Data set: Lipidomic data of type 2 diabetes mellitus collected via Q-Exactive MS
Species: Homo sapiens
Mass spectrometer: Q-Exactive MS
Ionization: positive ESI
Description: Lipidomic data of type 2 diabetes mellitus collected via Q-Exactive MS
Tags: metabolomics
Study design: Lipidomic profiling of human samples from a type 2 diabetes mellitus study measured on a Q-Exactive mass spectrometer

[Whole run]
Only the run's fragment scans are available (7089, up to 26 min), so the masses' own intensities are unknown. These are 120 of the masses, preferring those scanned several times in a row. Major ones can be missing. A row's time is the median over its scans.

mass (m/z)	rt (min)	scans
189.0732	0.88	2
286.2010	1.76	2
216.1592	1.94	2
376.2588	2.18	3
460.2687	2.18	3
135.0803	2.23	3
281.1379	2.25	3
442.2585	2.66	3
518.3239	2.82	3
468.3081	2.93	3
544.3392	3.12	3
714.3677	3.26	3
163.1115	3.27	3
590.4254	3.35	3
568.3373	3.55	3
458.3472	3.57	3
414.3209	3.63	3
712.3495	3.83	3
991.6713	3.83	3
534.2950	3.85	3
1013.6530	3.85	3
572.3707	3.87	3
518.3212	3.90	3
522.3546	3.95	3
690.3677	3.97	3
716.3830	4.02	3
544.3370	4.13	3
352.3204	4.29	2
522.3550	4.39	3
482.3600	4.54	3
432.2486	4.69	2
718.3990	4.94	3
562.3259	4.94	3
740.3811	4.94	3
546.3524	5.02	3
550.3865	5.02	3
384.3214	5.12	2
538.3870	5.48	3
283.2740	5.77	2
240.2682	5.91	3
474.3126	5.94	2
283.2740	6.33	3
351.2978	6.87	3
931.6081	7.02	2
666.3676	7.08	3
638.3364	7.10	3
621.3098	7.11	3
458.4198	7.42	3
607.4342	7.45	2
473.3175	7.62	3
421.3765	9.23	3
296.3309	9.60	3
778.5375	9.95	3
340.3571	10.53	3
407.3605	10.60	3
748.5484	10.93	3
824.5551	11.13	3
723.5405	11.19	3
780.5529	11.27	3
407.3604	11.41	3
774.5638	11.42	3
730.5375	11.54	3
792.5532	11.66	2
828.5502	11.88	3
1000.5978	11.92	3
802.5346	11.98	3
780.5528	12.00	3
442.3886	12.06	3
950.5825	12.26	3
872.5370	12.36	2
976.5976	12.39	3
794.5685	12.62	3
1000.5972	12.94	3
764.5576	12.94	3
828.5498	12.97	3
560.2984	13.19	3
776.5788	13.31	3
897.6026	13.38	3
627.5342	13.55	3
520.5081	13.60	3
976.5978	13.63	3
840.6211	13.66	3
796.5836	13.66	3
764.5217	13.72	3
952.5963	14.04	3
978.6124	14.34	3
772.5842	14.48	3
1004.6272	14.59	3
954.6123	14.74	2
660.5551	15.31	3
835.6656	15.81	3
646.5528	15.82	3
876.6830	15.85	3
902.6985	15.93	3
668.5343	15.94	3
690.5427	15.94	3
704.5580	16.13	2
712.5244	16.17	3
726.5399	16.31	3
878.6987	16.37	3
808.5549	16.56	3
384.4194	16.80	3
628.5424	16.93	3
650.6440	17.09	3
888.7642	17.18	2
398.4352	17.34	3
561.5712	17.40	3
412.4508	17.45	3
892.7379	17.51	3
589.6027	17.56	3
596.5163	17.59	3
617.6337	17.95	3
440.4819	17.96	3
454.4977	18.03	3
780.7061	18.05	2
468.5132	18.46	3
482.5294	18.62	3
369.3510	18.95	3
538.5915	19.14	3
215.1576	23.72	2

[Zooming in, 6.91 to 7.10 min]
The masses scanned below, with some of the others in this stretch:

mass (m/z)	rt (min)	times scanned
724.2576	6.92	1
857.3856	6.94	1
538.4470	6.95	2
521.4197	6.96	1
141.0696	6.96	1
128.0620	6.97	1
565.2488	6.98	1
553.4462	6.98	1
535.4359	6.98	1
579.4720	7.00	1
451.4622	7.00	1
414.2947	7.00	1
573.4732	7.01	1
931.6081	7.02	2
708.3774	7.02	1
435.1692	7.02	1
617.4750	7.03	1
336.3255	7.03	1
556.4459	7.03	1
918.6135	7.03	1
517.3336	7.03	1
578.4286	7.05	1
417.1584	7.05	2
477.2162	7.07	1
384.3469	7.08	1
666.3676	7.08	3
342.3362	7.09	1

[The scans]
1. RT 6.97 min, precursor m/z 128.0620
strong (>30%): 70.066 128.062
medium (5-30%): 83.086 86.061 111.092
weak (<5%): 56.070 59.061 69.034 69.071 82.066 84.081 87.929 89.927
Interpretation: Unassigned.

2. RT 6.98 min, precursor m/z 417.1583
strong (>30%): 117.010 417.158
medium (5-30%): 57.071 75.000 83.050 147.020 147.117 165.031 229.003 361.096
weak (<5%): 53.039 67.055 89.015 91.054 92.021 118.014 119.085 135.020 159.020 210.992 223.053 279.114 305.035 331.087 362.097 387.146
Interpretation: Tentatively CC(C)(C)c1ccc(OP2OCC3(COP(O)OC3)CO2)c(C(C)(C)C)c1 or a related isomer (C19H30O6P2, [M+H]+). (p = 0.51).
Candidates for C19H30O6P2 [M+H]+, with the chance of each: CC(C)(C)c1ccc(OP2OCC3(COP(O)OC3)CO2)c(C(C)(C)C)c1, p=0.42; CCCCOP1OCC2(CO1)COP(Oc1ccc(C(C)(C)C)cc1)OC2 (in silico), p=0.03; something else, p=0.55
Peak formulas, by exact mass: 57.071 C4H9+; 83.050 C5H7O+; 147.020 C5H8O3P+; 147.117 C11H15+; 159.020 C6H8O3P+; 229.003 C5H11O6P2+; 361.096 C15H23O6P2+; 417.158 C19H31O6P2+ precursor

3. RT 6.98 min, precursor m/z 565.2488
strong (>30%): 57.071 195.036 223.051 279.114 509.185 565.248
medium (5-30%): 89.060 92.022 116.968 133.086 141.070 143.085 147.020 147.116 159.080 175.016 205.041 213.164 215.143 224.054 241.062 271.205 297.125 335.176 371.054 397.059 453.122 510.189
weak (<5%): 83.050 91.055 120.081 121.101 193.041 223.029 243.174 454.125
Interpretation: Best ion formula, uncertain: C29H43O7P2+. (p = 0.58).
Peak formulas, by exact mass: 57.071 C4H9+; 83.050 C5H7O+; 91.055 C7H7+; 141.070 C11H9+; 143.085 C11H11+; 147.020 C5H8O3P+; 147.116 C11H15+; 159.080 C11H11O+; 175.016 C6H8O4P+; 213.164 C16H21+; 215.143 C15H19O+; 223.051 C11H12O3P+; 297.125 C15H22O4P+; 335.176 C12H33O6P2+; 509.185 C25H35O7P2+; 565.248 C29H43O7P2+ precursor

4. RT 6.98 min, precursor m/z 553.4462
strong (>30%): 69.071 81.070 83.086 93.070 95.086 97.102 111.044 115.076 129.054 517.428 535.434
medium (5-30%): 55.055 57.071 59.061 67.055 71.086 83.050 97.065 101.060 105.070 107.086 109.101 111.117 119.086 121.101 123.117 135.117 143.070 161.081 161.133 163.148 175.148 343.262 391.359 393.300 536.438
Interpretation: Losses from the precursor: 2 H2O to 517.428. By mass alone: 161.133 C12H17+, 135.117 C10H15+, 123.117 C9H15+, 121.101 C9H13+, 119.086 C9H11+, 115.076 C6H11O2+, 111.117 C8H15+, 111.044 C6H7O2+, 109.101 C8H13+, 107.086 C8H11+, 105.070 C8H9+, 101.060 C5H9O2+, 97.102 C7H13+, 97.065 C6H9O+, 95.086 C7H11+, 93.070 C7H9+, 83.086 C6H11+, 83.050 C5H7O+, 81.070 C6H9+, 71.086 C5H11+, 69.071 C5H9+, 67.055 C5H7+, 59.061 C2H7N2+.

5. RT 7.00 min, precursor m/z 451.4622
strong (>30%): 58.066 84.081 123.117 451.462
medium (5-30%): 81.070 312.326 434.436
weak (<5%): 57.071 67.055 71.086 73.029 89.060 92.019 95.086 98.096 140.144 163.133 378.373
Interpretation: C29H59N2O+; most likely C29H58N2O as [M+H]+. No structure assigned. (p = 0.86).
Candidates for C29H58N2O [M+H]+, with the chance of each: CCCCCCCCCCCCCCCCCCCC(=O)NC1CC(C)(C)NC(C)(C)C1 (in silico), p=0.19; something else, p=0.81
Peak formulas, by exact mass: 58.066 C3H8N+; 81.070 C6H9+; 84.081 C5H10N+; 123.117 C9H15+; 312.326 C20H42NO+; 378.373 C25H48NO+; 434.436 C29H56NO+; 451.462 C29H59N2O+ precursor

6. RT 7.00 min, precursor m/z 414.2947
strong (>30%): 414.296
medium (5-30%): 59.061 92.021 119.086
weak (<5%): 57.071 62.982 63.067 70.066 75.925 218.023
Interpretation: By mass alone: 119.086 C9H11+, 70.066 C4H8N+, 59.061 C2H7N2+, 57.071 C4H9+.

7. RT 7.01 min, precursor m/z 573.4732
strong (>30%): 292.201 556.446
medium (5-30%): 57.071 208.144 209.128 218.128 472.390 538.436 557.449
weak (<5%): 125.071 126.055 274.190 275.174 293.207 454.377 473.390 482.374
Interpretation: C34H61N4O3+; most likely C34H57N3O3 as [M+NH4]+. No structure assigned.

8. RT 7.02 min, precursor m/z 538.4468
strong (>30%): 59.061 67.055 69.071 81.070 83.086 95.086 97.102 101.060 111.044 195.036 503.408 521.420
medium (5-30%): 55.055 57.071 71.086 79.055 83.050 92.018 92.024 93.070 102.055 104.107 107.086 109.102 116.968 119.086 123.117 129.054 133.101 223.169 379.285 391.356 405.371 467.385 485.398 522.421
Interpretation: Best ion formula, uncertain: C32H60NO5+. A better scan would help confirm this. (p = 0.70).
Peak formulas, by exact mass: 55.055 C4H7+; 57.071 C4H9+; 67.055 C5H7+; 69.071 C5H9+; 71.086 C5H11+; 79.055 C6H7+; 81.070 C6H9+; 83.050 C5H7O+; 83.086 C6H11+; 93.070 C7H9+; 95.086 C7H11+; 97.102 C7H13+; 101.060 C5H9O2+; 107.086 C8H11+; 109.102 C8H13+; 111.044 C6H7O2+; 119.086 C9H11+; 123.117 C9H15+; 129.054 C6H9O3+; 133.101 C10H13+; 379.285 C23H39O4+; 485.398 C32H53O3+; 521.420 C32H57O5+

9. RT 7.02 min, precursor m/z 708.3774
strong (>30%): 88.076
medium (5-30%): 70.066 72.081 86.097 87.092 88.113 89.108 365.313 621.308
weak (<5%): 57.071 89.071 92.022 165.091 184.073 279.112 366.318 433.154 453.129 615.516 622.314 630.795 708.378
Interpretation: By mass alone: 89.108 C4H13N2+, 88.113 C5H14N+, 88.076 C4H10NO+, 87.092 C4H11N2+, 86.097 C5H12N+, 72.081 C4H10N+, 70.066 C4H8N+.

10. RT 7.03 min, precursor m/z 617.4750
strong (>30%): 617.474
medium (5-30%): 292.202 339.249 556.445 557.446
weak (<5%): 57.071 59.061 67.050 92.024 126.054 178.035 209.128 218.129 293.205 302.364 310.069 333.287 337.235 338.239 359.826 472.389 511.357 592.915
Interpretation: Best ion formula, uncertain: C36H66NaO6+. A better scan would help confirm this.

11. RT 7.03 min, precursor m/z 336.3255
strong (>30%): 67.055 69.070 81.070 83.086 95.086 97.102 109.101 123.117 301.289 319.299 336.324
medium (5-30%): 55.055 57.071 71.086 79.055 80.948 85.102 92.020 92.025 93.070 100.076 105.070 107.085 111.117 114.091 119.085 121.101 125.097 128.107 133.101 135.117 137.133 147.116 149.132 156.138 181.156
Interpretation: Losses from the precursor: H2O + NH3 to 301.289. By mass alone: 149.132 C11H17+, 137.133 C10H17+, 135.117 C10H15+, 133.101 C10H13+, 128.107 C7H14NO+, 125.097 C8H13O+, 123.117 C9H15+, 121.101 C9H13+, 119.085 C9H11+, 114.091 C6H12NO+, 111.117 C8H15+, 109.101 C8H13+, 107.085 C8H11+, 105.070 C8H9+, 100.076 C5H10NO+, 97.102 C7H13+, 95.086 C7H11+, 93.070 C7H9+, 85.102 C6H13+, 83.086 C6H11+, 81.070 C6H9+, 79.055 C6H7+, 71.086 C5H11+, 69.070 C5H9+, 67.055 C5H7+, 55.055 C4H7+.

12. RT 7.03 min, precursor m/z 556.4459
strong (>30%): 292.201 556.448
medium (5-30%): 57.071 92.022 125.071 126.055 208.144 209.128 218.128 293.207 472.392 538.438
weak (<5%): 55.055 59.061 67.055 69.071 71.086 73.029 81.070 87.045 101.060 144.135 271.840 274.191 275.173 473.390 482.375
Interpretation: Elutes with scan 7, and the two masses fit one molecule, C34H57N3O3, as [M+NH4]+ there and [M+H]+ here. That would make the ion C34H58N3O3+.

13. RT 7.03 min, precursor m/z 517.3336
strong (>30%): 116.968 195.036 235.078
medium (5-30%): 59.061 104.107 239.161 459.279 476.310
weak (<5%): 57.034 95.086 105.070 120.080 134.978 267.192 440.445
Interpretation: By mass alone: 104.107 C5H14NO+, 59.061 C2H7N2+.

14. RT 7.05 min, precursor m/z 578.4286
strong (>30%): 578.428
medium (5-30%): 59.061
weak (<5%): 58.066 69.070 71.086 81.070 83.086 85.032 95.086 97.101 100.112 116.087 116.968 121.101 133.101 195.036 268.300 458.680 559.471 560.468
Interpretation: Appears at about the same time as scan 7, and together they fit one molecule, C34H57N3O3, as [M+NH4]+ there and [M+Na]+ here. So this ion is probably C34H57N3NaO3+.
Peak formulas, by exact mass: 58.066 C3H8N+; 59.061 C2H7N2+; 69.070 C5H9+; 71.086 C5H11+; 81.070 C6H9+; 83.086 C6H11+; 95.086 C7H11+; 97.101 C7H13+; 100.112 C6H14N+; 121.101 C9H13+; 133.101 C10H13+; 268.300 C18H38N+; 578.428 C34H57N3NaO3+ precursor

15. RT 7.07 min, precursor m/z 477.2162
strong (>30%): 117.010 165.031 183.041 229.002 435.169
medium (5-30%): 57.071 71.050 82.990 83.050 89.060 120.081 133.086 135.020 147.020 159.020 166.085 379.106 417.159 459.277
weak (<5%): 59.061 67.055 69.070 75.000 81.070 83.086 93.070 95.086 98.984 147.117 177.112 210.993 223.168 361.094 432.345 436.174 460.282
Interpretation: By mass alone: 133.086 C6H13O3+, 120.081 C8H10N+, 89.060 C4H9O2+, 83.050 C5H7O+, 71.050 C4H7O+, 57.071 C4H9+.

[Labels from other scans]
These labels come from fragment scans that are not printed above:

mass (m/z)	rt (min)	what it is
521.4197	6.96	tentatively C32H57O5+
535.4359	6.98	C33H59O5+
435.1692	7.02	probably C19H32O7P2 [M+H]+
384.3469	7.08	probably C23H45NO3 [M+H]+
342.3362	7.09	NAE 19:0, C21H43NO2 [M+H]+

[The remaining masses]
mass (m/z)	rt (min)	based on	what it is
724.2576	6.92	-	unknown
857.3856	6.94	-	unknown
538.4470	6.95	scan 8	tentatively C32H60NO5+
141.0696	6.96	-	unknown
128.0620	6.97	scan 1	unknown
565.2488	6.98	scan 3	tentatively C29H43O7P2+
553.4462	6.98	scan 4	unknown
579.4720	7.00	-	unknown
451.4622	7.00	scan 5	probably C29H58N2O [M+H]+
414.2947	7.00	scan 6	unknown
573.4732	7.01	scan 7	probably C34H57N3O3 [M+NH4]+
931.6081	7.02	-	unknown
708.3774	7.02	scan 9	unknown
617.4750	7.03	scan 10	tentatively C36H66NaO6+
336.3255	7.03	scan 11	unknown
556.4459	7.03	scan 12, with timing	probably [M+H]+ of the molecule that gives 573.4732 (C34H57N3O3)
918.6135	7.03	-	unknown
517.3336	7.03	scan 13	unknown
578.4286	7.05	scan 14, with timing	probably [M+Na]+ of the molecule that gives 573.4732 (C34H57N3O3)
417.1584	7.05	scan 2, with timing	tentatively CC(C)(C)c1ccc(OP2OCC3(COP(O)OC3)CO2)c(C(C)(C)C)c1 or an isomer, C19H30O6P2 [M+H]+, usually a lab contaminant, though it may just be [M+H-H2O]+ of the molecule that gives 435.1692 (C19H32O7P2)
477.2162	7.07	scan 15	unknown
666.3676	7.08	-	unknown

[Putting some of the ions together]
- At 7.01 min, 3 masses probably come from one molecule, C34H57N3O3: 573.4732 [M+NH4]+, 556.4459 [M+H]+ and 578.4286 [M+Na]+.